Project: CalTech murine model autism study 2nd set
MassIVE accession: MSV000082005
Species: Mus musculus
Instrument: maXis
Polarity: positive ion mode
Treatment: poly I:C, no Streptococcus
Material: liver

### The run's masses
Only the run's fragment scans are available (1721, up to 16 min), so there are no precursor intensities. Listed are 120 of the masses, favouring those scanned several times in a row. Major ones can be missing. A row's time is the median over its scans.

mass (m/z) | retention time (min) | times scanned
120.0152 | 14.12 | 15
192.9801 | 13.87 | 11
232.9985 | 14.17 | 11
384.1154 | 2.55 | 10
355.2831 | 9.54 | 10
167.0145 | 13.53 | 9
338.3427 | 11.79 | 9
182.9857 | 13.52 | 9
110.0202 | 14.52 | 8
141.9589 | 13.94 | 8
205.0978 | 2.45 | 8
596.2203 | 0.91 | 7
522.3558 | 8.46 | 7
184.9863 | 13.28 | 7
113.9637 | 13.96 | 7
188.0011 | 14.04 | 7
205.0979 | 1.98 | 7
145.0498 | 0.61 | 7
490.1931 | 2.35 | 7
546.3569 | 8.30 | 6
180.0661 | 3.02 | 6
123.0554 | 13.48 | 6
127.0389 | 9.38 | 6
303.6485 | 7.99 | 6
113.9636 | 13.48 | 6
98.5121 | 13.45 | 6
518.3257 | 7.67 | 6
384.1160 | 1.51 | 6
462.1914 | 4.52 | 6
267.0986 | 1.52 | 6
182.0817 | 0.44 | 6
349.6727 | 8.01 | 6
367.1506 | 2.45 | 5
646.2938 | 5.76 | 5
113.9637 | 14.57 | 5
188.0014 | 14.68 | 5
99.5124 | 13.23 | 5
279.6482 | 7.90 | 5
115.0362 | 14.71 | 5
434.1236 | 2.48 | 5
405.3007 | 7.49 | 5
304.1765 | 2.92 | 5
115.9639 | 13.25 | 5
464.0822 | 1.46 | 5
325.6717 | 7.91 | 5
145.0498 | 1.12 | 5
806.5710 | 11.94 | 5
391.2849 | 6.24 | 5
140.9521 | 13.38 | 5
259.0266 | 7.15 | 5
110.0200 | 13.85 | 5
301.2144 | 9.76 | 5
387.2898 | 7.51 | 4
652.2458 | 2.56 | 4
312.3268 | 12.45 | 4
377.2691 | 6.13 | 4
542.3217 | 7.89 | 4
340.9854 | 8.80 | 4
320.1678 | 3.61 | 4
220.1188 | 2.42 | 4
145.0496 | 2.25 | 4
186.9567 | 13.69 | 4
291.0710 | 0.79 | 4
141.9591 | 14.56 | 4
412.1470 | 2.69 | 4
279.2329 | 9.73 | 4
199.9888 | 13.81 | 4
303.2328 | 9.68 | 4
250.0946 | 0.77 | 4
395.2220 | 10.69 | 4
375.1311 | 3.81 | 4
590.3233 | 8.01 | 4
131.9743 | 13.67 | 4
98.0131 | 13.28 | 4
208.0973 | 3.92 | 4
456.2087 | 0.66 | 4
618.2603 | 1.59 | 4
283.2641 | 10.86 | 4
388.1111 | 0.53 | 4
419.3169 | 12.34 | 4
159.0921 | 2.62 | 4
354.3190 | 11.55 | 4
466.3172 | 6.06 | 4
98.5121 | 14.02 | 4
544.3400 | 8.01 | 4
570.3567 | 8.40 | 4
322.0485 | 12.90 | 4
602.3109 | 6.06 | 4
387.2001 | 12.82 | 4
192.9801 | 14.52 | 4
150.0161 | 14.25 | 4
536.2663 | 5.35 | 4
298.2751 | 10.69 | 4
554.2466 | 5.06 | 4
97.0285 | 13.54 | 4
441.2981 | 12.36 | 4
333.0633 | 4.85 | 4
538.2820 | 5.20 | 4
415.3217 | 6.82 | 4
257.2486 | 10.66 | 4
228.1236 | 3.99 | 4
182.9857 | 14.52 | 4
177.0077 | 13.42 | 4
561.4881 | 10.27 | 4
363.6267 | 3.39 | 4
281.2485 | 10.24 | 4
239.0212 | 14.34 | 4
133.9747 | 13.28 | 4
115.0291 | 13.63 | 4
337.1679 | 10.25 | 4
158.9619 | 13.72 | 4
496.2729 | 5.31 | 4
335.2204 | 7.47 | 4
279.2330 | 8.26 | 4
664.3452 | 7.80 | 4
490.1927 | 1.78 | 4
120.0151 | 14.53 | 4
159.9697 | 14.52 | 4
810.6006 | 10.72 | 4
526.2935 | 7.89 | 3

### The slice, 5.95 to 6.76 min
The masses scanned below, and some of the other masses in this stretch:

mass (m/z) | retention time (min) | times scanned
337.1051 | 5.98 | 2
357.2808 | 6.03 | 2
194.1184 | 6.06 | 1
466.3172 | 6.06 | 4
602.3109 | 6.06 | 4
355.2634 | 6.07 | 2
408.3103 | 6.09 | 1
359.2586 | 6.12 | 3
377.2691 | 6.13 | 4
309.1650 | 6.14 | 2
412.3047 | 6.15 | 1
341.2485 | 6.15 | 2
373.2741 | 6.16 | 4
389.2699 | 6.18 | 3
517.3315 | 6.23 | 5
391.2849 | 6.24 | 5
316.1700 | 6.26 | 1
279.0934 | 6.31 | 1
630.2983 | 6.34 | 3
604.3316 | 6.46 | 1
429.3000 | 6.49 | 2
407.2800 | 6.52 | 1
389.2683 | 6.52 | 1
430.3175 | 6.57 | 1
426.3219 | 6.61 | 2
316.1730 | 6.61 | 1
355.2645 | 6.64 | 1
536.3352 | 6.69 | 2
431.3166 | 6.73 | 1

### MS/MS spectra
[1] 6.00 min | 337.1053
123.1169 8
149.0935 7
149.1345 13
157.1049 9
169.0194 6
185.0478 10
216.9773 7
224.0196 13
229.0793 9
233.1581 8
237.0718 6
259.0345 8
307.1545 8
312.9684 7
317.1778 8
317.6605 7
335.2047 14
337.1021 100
Small ions: 123.1169 C9H15+.

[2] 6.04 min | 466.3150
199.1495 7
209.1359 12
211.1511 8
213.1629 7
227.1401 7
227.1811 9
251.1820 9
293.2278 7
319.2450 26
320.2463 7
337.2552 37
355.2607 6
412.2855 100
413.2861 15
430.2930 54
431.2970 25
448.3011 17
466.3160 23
Tentatively glycocholic acid, CC(CCC(=O)NCC(=O)O)C1CCC2C3C(O)CC4CC(O)CCC4(C)C3CC(O)C12C (C26H43NO6, [M+H]+). Likely class: Steroids and steroid derivatives.
Chance of each structure for C26H43NO6 [M+H]+:
  glycocholic acid, CC(CCC(=O)NCC(=O)O)C1CCC2C3C(O)CC4CC(O)CCC4(C)C3CC(O)C12C (0.51)
  CC(CCC(=O)NCC(=O)O)C1CCC2C3(O)CCC4CC(O)CCC4(C)C3CC(O)C12C (0.04)
  something else (0.45)

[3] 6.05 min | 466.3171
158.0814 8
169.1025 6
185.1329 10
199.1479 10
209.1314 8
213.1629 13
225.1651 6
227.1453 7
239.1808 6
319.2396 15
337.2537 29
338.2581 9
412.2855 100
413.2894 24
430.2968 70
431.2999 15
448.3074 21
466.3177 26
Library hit: glycocholic acid; C26H43NO6; [M+H]+; CC(CCC(=O)NCC(=O)O)C1CCC2C3C(O)CC4CC(O)CCC4(C)C3CC(O)C12C.

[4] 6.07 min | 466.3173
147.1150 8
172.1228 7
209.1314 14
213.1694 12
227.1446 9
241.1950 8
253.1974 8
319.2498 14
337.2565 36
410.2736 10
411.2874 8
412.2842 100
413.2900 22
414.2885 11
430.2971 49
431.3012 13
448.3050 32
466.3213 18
[M+H]+ of C26H43NO6. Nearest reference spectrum glycocholic acid, CC(CCC(=O)NCC(=O)O)C1CCC2C3C(O)CC4CC(O)CCC4(C)C3CC(O)C12C; the fit is partial, so an isomer is as likely.

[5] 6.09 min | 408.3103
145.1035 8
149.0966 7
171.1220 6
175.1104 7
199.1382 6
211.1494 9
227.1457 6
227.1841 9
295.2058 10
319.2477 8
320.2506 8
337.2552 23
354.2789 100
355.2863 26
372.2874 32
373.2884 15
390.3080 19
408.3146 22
Likely formula C24H41NO4 ([M+H]+, ion C24H42NO4+). Likely class: Steroids and steroid derivatives.
Chance of each structure for C24H41NO4 [M+H]+:
  CC(CCC(N)=O)C1CCC2C3C(O)CC4CC(O)CCC4(C)C3CC(O)C12C (0.49)
  CC(CCC(=O)O)C1CCC2C3C(O)CC4CC(N)CCC4(C)C3CC(O)C12C (0.06)
  CC(CCC(N)=O)C1CCC2C3C(O)C(O)C4CC(O)CCC4(C)C3CCC12C (in silico) (0.03)
  something else (0.42)

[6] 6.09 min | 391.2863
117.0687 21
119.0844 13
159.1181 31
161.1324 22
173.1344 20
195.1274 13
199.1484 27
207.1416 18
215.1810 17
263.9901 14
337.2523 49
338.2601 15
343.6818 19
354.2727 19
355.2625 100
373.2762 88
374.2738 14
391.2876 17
The ion is C24H39O4+.

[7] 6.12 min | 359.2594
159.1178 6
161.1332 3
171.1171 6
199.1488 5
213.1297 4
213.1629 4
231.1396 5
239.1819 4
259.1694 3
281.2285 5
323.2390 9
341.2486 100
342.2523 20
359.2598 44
The ion is C23H35O3+. Likely class: Steroids and steroid derivatives.

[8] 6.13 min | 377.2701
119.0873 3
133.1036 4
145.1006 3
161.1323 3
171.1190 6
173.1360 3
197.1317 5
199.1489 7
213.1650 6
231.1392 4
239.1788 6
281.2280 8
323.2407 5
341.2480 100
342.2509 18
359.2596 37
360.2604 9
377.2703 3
The ion is C23H37O4+.

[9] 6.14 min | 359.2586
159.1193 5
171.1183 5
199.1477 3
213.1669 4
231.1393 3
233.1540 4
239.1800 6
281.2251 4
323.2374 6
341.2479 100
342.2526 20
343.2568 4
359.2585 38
The ion is C23H35O3+. Likely class: Steroids and steroid derivatives.

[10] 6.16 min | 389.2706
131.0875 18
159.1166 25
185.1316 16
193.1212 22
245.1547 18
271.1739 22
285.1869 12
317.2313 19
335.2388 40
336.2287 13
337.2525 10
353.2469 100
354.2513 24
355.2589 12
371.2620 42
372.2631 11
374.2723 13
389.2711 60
The ion is C24H37O4+. Likely class: Steroids and steroid derivatives.
Chance of each structure:
  3,12-Diketocholanic acid, CC(CCC(=O)O)C1CCC2C3CCC4CC(=O)CCC4(C)C3CC(=O)C12C as [M+H]+ (0.25)
  7-Ketodeoxycholic acid, CC(CCC(=O)O)C1CCC2C3C(=O)CC4CC(O)CCC4(C)C3CC(O)C12C as [M+H-H2O]+ (0.03)
  something else (0.72)

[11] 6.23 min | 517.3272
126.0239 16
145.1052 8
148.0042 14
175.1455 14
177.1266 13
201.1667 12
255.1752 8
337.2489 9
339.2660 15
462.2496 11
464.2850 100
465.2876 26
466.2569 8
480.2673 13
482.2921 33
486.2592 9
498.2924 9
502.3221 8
Tentatively Taurodeoxycholic acid, CC(CCC(=O)NCCS(=O)(=O)O)C1CCC2C3CCC4CC(O)CCC4(C)C3CC(O)C12C or a related isomer (C26H45NO6S, [M+NH4]+). A better scan would help confirm this.
Chance of each structure for C26H45NO6S [M+NH4]+:
  Taurodeoxycholic acid, CC(CCC(=O)NCCS(=O)(=O)O)C1CCC2C3CCC4CC(O)CCC4(C)C3CC(O)C12C (0.19)
  Taurochenodeoxycholic acid, CC(CCC(=O)NCCS(=O)(=O)O)C1CCC2C3C(O)CC4CC(O)CCC4(C)C3CCC12C (0.04)
  something else (0.77)

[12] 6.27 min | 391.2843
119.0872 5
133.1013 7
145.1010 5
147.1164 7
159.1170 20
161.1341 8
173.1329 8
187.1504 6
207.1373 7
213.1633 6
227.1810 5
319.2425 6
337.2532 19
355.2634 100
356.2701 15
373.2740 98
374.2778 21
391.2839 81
The ion is C24H39O4+. Likely class: Steroids and steroid derivatives.

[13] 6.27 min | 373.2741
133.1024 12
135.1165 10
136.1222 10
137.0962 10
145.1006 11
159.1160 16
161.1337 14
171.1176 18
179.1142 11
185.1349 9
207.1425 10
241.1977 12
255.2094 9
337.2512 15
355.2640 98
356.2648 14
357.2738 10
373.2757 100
The ion is C24H37O3+.

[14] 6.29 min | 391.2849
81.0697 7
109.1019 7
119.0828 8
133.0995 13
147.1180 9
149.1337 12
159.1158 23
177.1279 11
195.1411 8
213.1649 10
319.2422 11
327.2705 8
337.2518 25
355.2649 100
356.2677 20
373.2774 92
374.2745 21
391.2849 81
The ion is C24H39O4+. Likely class: Steroids and steroid derivatives.

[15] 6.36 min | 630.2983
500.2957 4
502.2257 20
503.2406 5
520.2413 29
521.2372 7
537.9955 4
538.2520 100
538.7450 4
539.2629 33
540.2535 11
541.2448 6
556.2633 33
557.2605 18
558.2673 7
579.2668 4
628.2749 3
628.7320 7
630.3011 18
Unassigned.

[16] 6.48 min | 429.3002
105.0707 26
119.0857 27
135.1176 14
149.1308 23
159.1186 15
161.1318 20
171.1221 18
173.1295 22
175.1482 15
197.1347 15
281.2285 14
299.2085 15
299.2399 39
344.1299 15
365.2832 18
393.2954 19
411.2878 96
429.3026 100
The ion is C27H41O4+.

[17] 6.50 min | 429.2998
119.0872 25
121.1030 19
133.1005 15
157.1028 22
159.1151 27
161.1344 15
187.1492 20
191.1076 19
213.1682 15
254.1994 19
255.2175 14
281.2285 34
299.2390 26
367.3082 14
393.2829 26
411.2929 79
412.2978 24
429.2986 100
The ion is C27H41O4+. A better scan would help confirm this.

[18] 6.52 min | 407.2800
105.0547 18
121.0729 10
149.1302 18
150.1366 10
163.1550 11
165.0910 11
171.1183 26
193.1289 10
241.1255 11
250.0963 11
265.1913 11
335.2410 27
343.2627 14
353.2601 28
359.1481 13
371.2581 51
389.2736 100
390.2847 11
The ion is C24H39O5+.

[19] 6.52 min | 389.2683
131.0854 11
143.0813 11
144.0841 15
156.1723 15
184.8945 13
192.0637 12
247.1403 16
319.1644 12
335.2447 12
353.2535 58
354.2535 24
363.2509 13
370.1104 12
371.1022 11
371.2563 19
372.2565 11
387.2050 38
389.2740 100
Neutral losses: H2O to 371.2563. Small ions: 143.0813 C6H11N2O2+, 131.0854 C10H11+.

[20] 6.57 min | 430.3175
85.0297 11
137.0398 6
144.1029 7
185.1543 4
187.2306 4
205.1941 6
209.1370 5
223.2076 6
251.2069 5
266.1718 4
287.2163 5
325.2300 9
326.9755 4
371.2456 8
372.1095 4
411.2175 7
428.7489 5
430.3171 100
acylcarnitine; CAR 16:1;O2; C23H43NO6; [M+H]+.

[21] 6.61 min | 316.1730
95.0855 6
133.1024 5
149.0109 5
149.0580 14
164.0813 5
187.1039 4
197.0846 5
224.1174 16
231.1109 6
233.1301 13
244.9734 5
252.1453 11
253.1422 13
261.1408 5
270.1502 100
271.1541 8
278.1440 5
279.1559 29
Small ions: 133.1024 C10H13+, 95.0855 C7H11+.

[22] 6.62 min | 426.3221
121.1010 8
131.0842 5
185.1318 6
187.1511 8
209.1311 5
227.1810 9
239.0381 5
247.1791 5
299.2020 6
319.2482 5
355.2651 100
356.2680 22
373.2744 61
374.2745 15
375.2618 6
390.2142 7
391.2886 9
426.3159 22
Tentatively cholic acid, CC(CCC(=O)O)C1CCC2C3C(O)CC4CC(O)CCC4(C)C3CC(O)C12C or a related isomer (C24H40O5, [M+NH4]+).
Chance of each structure for C24H40O5 [M+NH4]+:
  cholic acid, CC(CCC(=O)O)C1CCC2C3C(O)CC4CC(O)CCC4(C)C3CC(O)C12C (0.10)
  1,3,12-Trihydroxycholan-24-oic acid, CC(CCC(=O)O)C1CCC2C3CCC4CC(O)CC(O)C4(C)C3CC(O)C12C (0.06)
  avicholic acid, CC(CCC(=O)O)C1C(O)CC2C3C(O)CC4CC(O)CCC4(C)C3CCC21C (0.05)
  1beta,3alpha,7alpha-Trihydroxy-5beta-cholan-24-oic Acid, CC(CCC(=O)O)C1CCC2C3C(O)CC4CC(O)CC(O)C4(C)C3CCC12C (0.04)
  something else (0.75)

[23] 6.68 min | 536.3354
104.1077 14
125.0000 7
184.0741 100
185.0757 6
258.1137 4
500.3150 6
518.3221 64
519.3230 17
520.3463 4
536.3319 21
Likely formula C26H50NO8P ([M+H]+, ion C26H51NO8P+). Likely class: Glycerophospholipids.

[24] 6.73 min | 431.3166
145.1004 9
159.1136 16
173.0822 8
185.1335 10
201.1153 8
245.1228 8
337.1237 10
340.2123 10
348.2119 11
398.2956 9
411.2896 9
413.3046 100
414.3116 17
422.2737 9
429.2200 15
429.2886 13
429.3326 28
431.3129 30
Ion formula probably C27H43O4+.

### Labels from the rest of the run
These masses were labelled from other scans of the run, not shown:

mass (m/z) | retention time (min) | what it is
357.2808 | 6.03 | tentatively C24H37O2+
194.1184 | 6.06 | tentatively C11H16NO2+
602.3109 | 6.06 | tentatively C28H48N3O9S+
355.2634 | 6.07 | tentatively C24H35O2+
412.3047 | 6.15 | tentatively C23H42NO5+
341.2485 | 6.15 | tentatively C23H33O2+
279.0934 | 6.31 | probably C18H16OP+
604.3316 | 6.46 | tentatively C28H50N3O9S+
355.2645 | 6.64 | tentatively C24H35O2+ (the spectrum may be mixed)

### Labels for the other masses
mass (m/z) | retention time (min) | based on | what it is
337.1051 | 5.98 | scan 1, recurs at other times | not assigned (perhaps background, or a peak's tail)
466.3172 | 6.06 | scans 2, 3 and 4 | putatively glycocholic acid, C26H43NO6 [M+H]+
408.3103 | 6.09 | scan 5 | probably C24H41NO4 [M+H]+
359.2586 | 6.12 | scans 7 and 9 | C23H35O3+
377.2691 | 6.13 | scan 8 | C23H37O4+
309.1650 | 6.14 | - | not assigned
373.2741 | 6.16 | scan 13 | C24H37O3+
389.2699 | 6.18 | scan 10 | C24H37O4+
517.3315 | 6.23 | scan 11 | tentatively Taurodeoxycholic acid or an isomer, C26H45NO6S [M+NH4]+
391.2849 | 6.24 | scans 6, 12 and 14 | C24H39O4+
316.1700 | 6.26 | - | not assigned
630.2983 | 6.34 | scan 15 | not assigned
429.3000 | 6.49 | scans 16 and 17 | probably C27H41O4+
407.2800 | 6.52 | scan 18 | probably C24H39O5+
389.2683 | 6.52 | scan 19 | not assigned
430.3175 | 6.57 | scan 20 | CAR 16:1;O2, C23H43NO6 [M+H]+
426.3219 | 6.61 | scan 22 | tentatively cholic acid or an isomer, C24H40O5 [M+NH4]+
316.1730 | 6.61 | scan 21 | not assigned
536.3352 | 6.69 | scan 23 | probably C26H50NO8P [M+H]+
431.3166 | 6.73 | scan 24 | tentatively C27H43O4+